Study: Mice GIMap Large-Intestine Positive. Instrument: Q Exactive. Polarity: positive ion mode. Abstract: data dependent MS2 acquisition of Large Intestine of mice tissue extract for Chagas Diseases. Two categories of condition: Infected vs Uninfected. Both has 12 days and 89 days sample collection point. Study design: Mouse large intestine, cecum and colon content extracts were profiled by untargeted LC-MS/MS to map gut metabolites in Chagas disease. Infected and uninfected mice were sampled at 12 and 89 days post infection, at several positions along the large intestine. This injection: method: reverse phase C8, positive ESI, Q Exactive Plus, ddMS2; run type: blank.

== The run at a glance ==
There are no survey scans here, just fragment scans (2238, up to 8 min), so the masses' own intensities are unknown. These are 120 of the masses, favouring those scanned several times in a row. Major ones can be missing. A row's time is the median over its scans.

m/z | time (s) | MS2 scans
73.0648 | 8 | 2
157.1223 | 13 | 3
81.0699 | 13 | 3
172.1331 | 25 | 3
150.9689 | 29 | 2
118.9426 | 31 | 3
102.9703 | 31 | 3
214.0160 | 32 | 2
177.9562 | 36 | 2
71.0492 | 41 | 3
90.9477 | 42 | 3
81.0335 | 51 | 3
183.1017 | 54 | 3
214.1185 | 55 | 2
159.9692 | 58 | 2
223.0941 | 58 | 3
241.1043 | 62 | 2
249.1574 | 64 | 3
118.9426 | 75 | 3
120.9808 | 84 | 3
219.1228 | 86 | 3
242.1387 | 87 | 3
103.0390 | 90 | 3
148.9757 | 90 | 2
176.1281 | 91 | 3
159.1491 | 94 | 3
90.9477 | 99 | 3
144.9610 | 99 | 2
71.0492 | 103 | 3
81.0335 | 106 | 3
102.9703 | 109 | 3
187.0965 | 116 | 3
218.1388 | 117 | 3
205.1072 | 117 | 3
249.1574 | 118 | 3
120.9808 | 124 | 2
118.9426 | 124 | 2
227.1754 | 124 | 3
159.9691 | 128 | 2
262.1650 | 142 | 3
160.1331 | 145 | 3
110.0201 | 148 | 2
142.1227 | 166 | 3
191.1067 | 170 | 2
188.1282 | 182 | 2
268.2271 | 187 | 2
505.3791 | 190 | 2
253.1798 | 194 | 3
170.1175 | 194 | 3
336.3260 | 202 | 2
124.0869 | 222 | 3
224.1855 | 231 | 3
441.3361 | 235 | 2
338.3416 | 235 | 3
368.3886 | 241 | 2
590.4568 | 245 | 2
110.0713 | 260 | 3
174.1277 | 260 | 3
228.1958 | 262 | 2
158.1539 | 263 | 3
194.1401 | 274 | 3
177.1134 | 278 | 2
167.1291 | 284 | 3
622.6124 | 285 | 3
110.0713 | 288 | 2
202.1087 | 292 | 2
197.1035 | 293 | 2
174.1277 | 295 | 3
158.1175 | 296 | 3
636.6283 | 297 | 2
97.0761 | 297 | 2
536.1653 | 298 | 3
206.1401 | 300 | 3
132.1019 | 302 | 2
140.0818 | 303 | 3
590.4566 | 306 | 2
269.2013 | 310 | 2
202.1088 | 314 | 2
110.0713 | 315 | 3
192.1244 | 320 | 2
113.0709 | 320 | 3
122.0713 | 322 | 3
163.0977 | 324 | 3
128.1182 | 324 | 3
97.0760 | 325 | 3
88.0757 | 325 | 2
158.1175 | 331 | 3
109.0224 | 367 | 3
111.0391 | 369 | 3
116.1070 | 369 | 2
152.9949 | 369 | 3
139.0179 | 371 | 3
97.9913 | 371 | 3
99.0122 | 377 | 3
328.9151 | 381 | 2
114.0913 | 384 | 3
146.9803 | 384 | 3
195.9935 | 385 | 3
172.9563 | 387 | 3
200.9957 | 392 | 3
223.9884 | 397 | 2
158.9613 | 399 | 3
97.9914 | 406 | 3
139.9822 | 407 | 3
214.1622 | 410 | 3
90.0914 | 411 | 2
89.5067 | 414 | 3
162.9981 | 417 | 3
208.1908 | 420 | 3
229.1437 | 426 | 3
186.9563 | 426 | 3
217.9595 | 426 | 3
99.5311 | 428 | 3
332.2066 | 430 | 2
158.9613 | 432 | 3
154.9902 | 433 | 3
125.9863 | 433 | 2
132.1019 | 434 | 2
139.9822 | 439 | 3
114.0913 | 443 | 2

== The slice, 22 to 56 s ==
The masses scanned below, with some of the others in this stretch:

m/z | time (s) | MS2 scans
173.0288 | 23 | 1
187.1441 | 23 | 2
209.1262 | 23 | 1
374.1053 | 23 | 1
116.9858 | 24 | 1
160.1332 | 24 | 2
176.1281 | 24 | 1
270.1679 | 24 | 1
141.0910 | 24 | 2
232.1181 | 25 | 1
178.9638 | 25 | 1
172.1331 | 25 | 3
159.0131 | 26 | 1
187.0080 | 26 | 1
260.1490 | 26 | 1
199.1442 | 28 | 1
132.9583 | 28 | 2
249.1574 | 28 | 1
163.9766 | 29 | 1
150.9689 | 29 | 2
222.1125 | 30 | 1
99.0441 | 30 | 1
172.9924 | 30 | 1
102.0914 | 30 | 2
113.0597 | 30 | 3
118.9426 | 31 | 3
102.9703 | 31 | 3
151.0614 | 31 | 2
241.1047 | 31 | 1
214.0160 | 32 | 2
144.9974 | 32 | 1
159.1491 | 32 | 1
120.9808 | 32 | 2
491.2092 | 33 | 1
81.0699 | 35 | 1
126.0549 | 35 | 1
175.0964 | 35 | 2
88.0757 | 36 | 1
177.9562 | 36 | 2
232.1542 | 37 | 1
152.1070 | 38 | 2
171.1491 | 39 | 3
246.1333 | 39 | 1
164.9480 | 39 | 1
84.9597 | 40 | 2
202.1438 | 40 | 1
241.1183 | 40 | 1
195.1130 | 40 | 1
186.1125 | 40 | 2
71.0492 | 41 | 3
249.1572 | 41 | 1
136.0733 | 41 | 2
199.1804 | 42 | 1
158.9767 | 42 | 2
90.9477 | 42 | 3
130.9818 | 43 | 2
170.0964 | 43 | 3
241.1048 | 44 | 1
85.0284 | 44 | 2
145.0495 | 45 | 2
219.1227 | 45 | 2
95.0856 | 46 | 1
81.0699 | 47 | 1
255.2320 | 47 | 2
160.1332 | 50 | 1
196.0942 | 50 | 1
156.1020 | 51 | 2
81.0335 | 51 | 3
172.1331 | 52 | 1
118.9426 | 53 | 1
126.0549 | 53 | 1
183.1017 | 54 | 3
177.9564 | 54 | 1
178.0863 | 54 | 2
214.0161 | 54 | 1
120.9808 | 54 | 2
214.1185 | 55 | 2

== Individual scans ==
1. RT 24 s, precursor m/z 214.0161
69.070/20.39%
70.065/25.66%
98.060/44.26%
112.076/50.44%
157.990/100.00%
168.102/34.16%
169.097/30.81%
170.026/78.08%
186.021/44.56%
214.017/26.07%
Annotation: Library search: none. No formula scored well. Precursor loses CO to 186.021, CO2 to 170.026.

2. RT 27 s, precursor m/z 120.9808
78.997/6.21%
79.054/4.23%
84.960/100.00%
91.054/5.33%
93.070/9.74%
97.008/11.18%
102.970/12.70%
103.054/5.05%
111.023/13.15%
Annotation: Likely inorganic or metal-containing ion.

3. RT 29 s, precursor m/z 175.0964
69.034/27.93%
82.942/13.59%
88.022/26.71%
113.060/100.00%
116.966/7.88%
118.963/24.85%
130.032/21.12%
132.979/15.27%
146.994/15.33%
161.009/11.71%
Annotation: Ion C8H15O4+, likely [M+H]+ of C8H14O4; structure open.

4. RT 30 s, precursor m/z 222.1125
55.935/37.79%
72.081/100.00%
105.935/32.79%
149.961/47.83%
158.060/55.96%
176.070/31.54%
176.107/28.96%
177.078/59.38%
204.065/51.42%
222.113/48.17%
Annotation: The ion is C12H16NO3+.
Assigned peaks:
  72.081 = C4H10N+
  158.060 = C10H8NO+
  176.070 = C10H10NO2+
  176.107 = C11H14NO+
  177.078 = C10H11NO2+•
  222.113 = C12H16NO3+ precursor

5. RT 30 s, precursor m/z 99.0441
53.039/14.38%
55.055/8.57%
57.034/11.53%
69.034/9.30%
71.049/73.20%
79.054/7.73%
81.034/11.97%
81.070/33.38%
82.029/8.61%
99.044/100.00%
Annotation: The ion is C5H7O2+.
Assigned peaks:
  53.039 = C4H5+
  55.055 = C4H7+
  57.034 = C3H5O+
  69.034 = C4H5O+
  71.049 = C4H7O+
  81.034 = C5H5O+
  99.044 = C5H7O2+ precursor

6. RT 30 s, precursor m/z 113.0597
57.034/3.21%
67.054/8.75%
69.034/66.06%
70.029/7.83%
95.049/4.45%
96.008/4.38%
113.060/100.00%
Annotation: The ion is C6H9O2+.
Assigned peaks:
  57.034 = C3H5O+
  67.054 = C5H7+
  69.034 = C4H5O+
  95.049 = C6H7O+
  113.060 = C6H9O2+ precursor

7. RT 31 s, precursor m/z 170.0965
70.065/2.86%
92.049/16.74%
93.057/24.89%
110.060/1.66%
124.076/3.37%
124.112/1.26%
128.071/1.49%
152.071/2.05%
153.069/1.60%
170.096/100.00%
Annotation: The ion is C12H12N+. Likely class: Benzene and substituted derivatives.
Assigned peaks:
  70.065 = C4H8N+
  92.049 = C6H6N+
  93.057 = C6H7N+•
  153.069 = C12H9+
  170.096 = C12H12N+ precursor

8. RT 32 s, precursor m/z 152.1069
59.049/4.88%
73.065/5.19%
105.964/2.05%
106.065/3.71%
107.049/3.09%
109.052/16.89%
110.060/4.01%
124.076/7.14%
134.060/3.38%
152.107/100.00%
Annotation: Ion C9H14NO+, likely [M+H]+ of C9H13NO; structure open.
Assigned peaks:
  59.049 = C3H7O+
  73.065 = C4H9O+
  106.065 = C7H8N+
  107.049 = C7H7O+
  109.052 = C6H7NO+•
  110.060 = C6H8NO+
  124.076 = C7H10NO+
  152.107 = C9H14NO+ precursor

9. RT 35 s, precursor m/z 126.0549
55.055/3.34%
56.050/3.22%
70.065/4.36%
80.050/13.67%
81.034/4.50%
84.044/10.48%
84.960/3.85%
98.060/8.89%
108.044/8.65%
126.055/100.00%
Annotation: The ion is C6H8NO2+.
Assigned peaks:
  55.055 = C4H7+
  56.050 = C3H6N+
  70.065 = C4H8N+
  80.050 = C5H6N+
  81.034 = C5H5O+
  84.044 = C4H6NO+
  98.060 = C5H8NO+
  108.044 = C6H6NO+
  126.055 = C6H8NO2+ precursor

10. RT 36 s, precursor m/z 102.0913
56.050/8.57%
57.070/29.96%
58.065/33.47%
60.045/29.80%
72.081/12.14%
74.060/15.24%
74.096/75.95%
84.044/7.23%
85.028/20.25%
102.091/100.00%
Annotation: The ion is C5H12NO+.
Assigned peaks:
  56.050 = C3H6N+
  57.070 = C4H9+
  58.065 = C3H8N+
  60.045 = C2H6NO+
  72.081 = C4H10N+
  74.060 = C3H8NO+
  74.096 = C4H12N+
  102.091 = C5H12NO+ precursor

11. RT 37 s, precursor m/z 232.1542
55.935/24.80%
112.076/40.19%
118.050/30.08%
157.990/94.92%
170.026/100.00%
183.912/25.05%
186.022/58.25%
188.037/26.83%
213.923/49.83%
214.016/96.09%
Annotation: The ion is C11H22NO4+. This scan alone may not settle the call. Much of the strong signal is not assigned to this ion.

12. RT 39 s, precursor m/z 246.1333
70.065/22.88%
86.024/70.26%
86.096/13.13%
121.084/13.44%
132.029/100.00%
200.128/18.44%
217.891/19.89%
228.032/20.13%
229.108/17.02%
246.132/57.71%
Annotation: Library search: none. No formula scored well. Precursor loses NH3 to 229.108, CH2O2 to 200.128. Fragments with one fitting formula: 86.096 C5H12N+, 86.024 C3H4NO2+, 70.065 C4H8N+. Commonly read as 70.065 (proline immonium), though other structures fit.

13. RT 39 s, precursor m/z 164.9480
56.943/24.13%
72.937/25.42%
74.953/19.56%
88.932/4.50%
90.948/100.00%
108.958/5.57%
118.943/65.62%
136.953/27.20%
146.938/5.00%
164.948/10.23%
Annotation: Likely inorganic or metal-containing ion.

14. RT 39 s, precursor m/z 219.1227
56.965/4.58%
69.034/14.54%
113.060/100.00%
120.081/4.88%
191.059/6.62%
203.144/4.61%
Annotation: Ion C10H19O5+, likely [M+H]+ of C10H18O5; structure open.
Assigned peaks:
  69.034 = C4H5O+
  113.060 = C6H9O2+

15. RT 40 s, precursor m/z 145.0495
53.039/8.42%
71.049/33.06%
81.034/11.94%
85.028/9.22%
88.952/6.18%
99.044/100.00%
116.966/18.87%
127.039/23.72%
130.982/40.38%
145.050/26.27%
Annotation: The ion is C6H9O4+.
Assigned peaks:
  53.039 = C4H5+
  71.049 = C4H7O+
  81.034 = C5H5O+
  85.028 = C4H5O2+
  99.044 = C5H7O2+
  127.039 = C6H7O3+
  145.050 = C6H9O4+ precursor

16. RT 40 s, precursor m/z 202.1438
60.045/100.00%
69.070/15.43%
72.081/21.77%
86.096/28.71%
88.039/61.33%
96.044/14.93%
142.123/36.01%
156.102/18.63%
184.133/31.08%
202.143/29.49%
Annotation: The ion is C10H20NO3+.
Assigned peaks:
  60.045 = C2H6NO+
  69.070 = C5H9+
  72.081 = C4H10N+
  86.096 = C5H12N+
  88.039 = C3H6NO2+
  96.044 = C5H6NO+
  142.123 = C8H16NO+
  156.102 = C8H14NO2+
  184.133 = C10H18NO2+
  202.143 = C10H20NO3+ precursor

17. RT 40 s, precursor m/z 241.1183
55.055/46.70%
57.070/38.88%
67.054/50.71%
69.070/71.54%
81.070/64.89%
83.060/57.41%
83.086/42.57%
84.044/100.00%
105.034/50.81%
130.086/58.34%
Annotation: The ion is C11H17N2O4+.
Assigned peaks:
  55.055 = C4H7+
  57.070 = C4H9+
  67.054 = C5H7+
  69.070 = C5H9+
  81.070 = C6H9+
  83.060 = C4H7N2+
  83.086 = C6H11+
  84.044 = C4H6NO+
  105.034 = C7H5O+
  130.086 = C6H12NO2+

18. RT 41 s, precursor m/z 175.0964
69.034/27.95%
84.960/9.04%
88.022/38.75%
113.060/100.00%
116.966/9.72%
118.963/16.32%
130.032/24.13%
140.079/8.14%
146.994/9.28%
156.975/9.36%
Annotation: Ion C8H15O4+, likely [M+H]+ of C8H14O4; structure open.
Possible structures for C8H14O4 [M+H]+ (probability):
  2-(2-hydroxyethoxy)ethyl 2-methylprop-2-enoate, C=C(C)C(=O)OCCOCCO 0.07
  2-(2-hydroxyethoxy)ethyl (E)-but-2-enoate, CC=CC(=O)OCCOCCO 0.03
  other 0.90
Assigned peaks:
  69.034 = C4H5O+
  113.060 = C6H9O2+

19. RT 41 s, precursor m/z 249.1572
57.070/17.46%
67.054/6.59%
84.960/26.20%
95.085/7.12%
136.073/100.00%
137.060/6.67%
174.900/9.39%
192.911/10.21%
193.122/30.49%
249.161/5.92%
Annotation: The ion is C12H22N2NaO2+.
Assigned peaks:
  57.070 = C4H9+
  67.054 = C5H7+
  95.085 = C7H11+
  136.073 = C6H11NNaO+
  137.060 = C8H9O2+
  193.122 = C12H17O2+

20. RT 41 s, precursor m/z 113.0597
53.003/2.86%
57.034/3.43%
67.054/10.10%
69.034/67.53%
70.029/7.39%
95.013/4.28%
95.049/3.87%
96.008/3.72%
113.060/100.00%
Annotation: The ion is C6H9O2+.
Assigned peaks:
  53.003 = C3HO+
  57.034 = C3H5O+
  67.054 = C5H7+
  69.034 = C4H5O+
  95.049 = C6H7O+
  113.060 = C6H9O2+ precursor

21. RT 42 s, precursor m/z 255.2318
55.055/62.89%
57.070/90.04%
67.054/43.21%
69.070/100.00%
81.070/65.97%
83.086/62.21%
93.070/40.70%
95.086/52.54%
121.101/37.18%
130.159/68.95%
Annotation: FA 16:1, C16H30O2, [M+H]+ (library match).
Assigned peaks:
  55.055 = C4H7+
  57.070 = C4H9+
  67.054 = C5H7+
  69.070 = C5H9+
  81.070 = C6H9+
  83.086 = C6H11+
  93.070 = C7H9+
  95.086 = C7H11+
  121.101 = C9H13+

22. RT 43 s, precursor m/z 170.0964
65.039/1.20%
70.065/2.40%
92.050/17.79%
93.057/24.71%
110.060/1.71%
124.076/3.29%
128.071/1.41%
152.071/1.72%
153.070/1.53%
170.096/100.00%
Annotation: The ion is C12H12N+. Likely class: Benzene and substituted derivatives.
Assigned peaks:
  65.039 = C5H5+
  70.065 = C4H8N+
  92.050 = C6H6N+
  93.057 = C6H7N+•
  153.070 = C12H9+
  170.096 = C12H12N+ precursor

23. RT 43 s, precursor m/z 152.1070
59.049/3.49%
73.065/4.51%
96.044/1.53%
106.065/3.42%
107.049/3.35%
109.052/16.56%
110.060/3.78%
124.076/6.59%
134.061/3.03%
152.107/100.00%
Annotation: Ion C9H14NO+, likely [M+H]+ of C9H13NO; structure open.
Assigned peaks:
  59.049 = C3H7O+
  73.065 = C4H9O+
  96.044 = C5H6NO+
  106.065 = C7H8N+
  107.049 = C7H7O+
  109.052 = C6H7NO+•
  110.060 = C6H8NO+
  124.076 = C7H10NO+
  152.107 = C9H14NO+ precursor

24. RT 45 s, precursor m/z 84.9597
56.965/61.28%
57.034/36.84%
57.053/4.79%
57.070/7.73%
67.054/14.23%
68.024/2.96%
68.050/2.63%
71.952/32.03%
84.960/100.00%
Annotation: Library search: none. No formula scored well. Precursor loses CO to 56.965.

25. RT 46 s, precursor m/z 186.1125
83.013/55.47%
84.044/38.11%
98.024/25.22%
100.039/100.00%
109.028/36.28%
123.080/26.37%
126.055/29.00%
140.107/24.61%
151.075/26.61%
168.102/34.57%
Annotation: The ion is C9H16NO3+.
Assigned peaks:
  83.013 = C4H3O2+
  84.044 = C4H6NO+
  98.024 = C4H4NO2+
  100.039 = C4H6NO2+
  109.028 = C6H5O2+
  123.080 = C8H11O+
  126.055 = C6H8NO2+
  140.107 = C8H14NO+
  151.075 = C9H11O2+
  168.102 = C9H14NO2+

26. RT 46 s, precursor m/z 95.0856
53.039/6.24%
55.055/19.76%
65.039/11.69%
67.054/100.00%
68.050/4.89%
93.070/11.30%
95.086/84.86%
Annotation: The ion is C7H11+.
Assigned peaks:
  53.039 = C4H5+
  55.055 = C4H7+
  65.039 = C5H5+
  67.054 = C5H7+
  95.086 = C7H11+ precursor

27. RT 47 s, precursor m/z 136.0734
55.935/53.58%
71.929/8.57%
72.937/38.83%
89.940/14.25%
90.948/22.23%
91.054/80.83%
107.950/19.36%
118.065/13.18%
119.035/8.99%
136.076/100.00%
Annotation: The ion is C8H10NO+.

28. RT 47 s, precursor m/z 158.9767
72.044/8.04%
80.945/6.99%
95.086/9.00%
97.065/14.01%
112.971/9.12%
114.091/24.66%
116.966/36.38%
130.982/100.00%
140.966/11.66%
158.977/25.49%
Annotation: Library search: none. No formula scored well. Precursor loses H2O to 140.966, CO to 130.982, C2H2O to 116.966.

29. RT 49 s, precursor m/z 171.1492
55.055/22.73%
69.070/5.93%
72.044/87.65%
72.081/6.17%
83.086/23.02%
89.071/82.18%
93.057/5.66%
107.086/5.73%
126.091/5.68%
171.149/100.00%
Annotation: Ion C9H19N2O+, likely [M+H]+ of C9H18N2O; structure open.
Possible structures for C9H18N2O [M+H]+ (probability):
  3-Cyclohexyl-1,1-dimethylurea, CN(C)C(=O)NC1CCCCC1 0.23
  other 0.77
Assigned peaks:
  55.055 = C4H7+
  69.070 = C5H9+
  72.044 = C3H6NO+
  72.081 = C4H10N+
  83.086 = C6H11+
  89.071 = C3H9N2O+
  107.086 = C8H11+
  126.091 = C7H12NO+
  171.149 = C9H19N2O+ precursor

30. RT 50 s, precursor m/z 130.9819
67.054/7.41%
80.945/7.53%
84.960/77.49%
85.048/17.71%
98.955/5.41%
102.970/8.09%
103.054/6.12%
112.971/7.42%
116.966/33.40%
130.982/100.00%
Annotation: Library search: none. No formula scored well.

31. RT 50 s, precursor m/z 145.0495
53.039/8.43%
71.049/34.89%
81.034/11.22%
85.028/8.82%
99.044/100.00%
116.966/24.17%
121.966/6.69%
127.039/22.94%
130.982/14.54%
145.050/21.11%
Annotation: The ion is C6H9O4+.
Assigned peaks:
  53.039 = C4H5+
  71.049 = C4H7O+
  81.034 = C5H5O+
  85.028 = C4H5O2+
  99.044 = C5H7O2+
  127.039 = C6H7O3+
  145.050 = C6H9O4+ precursor

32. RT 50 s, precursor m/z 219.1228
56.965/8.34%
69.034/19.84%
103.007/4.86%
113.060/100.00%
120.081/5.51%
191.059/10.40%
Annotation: Ion C10H19O5+, likely [M+H]+ of C10H18O5; structure open.
Assigned peaks:
  69.034 = C4H5O+
  113.060 = C6H9O2+

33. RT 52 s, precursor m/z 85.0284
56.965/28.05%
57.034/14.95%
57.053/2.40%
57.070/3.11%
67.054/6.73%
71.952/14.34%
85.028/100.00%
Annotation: Ion C4H5O2+, likely [M+H]+ of C4H4O2; structure open.

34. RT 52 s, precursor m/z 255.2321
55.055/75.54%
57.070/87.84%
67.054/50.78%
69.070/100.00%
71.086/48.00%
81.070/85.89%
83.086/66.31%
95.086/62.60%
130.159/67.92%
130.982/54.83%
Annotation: The ion is C16H31O2+.
Assigned peaks:
  55.055 = C4H7+
  57.070 = C4H9+
  67.054 = C5H7+
  69.070 = C5H9+
  71.086 = C5H11+
  81.070 = C6H9+
  83.086 = C6H11+
  95.086 = C7H11+

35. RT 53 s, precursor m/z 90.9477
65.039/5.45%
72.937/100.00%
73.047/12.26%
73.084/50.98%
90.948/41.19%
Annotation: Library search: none. No formula scored well. Precursor loses H2O to 72.937.

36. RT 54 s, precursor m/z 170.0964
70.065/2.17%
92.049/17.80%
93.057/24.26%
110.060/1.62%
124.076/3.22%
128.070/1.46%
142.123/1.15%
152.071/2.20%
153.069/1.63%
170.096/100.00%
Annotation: The ion is C12H12N+.
Assigned peaks:
  70.065 = C4H8N+
  92.049 = C6H6N+
  93.057 = C6H7N+•
  153.069 = C12H9+
  170.096 = C12H12N+ precursor

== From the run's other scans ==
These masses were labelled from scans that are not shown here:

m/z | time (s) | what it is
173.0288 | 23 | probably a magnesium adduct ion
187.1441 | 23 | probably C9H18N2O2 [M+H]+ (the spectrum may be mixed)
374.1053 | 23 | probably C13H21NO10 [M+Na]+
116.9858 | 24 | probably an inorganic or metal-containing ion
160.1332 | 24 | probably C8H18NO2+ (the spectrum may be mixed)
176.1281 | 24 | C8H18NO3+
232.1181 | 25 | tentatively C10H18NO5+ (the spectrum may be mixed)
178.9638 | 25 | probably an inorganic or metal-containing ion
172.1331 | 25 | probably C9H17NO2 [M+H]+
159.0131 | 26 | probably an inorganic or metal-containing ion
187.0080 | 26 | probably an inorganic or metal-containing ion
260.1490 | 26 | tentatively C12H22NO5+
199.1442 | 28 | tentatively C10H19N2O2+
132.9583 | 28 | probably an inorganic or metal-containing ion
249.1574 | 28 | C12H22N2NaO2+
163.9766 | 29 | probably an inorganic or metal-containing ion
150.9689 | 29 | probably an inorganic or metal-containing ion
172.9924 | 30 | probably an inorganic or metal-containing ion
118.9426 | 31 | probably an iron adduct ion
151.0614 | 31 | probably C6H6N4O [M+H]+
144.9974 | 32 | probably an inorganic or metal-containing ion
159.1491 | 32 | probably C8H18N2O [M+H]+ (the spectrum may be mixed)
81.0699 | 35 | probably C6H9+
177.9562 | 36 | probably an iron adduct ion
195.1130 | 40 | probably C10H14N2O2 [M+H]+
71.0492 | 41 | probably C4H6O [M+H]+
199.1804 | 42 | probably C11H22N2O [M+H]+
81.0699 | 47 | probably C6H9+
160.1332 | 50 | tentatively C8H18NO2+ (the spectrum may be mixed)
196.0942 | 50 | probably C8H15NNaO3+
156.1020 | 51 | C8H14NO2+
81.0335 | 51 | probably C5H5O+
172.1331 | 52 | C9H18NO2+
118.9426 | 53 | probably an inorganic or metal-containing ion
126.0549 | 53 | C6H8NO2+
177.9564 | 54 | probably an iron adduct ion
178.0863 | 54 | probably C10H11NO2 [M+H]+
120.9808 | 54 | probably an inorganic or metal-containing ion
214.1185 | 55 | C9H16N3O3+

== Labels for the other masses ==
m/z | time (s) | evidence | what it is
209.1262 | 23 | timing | probably [M+Na]+ of the molecule that gives 187.1441 (C9H18N2O2)
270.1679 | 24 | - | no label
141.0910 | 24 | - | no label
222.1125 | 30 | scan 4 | C12H16NO3+
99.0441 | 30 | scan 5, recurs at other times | C5H7O2+ (perhaps background, or a peak's tail)
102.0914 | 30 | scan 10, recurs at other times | C5H12NO+ (perhaps background, or a peak's tail)
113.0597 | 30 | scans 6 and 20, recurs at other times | C6H9O2+ (perhaps background, or a peak's tail)
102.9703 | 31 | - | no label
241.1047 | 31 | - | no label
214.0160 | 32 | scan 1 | no label
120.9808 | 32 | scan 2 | probably an inorganic or metal-containing ion
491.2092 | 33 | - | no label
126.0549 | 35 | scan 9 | C6H8NO2+
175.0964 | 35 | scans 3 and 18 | probably C8H14O4 [M+H]+
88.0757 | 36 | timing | probably [M+NH4]+ of the molecule that gives 71.0492 (C4H6O)
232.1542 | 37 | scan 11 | probably C11H22NO4+ (the spectrum may be mixed)
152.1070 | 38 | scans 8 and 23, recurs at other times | probably C9H13NO [M+H]+ (perhaps background, or a peak's tail)
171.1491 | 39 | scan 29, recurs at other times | probably C9H18N2O [M+H]+ (perhaps background, or a peak's tail)
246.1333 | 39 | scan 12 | no label
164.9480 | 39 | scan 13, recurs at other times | probably an inorganic or metal-containing ion (perhaps background, or a peak's tail)
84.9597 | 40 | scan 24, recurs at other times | no label (perhaps background, or a peak's tail)
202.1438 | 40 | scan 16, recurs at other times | C10H20NO3+ (perhaps background, or a peak's tail)
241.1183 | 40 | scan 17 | C11H17N2O4+
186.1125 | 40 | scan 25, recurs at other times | C9H16NO3+ (perhaps background, or a peak's tail)
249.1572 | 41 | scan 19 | C12H22N2NaO2+
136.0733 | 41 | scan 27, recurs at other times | probably C8H10NO+ (perhaps background, or a peak's tail)
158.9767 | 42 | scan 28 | no label
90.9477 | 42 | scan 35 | no label
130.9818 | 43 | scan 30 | no label
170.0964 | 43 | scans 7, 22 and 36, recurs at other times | C12H12N+ (perhaps background, or a peak's tail)
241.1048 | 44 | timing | probably [M+Na]+ of the molecule that gives 219.1227 (C10H18O5)
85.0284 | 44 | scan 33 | probably C4H4O2 [M+H]+
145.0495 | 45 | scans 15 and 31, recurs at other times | C6H9O4+ (perhaps background, or a peak's tail)
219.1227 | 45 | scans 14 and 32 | probably C10H18O5 [M+H]+
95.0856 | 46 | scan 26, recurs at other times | C7H11+ (perhaps background, or a peak's tail)
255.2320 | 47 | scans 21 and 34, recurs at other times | putatively FA 16:1, C16H30O2 [M+H]+ (perhaps background, or a peak's tail)
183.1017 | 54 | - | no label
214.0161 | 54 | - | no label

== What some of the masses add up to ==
- At 23 s, 2 masses probably come from one molecule, C9H18N2O2: 187.1441 [M+H]+ and 209.1262 [M+Na]+.
- At 41 s, 2 masses probably come from one molecule, C4H6O: 71.0492 [M+H]+ and 88.0757 [M+NH4]+.
- At 45 s, 2 masses probably come from one molecule, C10H18O5: 219.1227 [M+H]+ and 241.1048 [M+Na]+.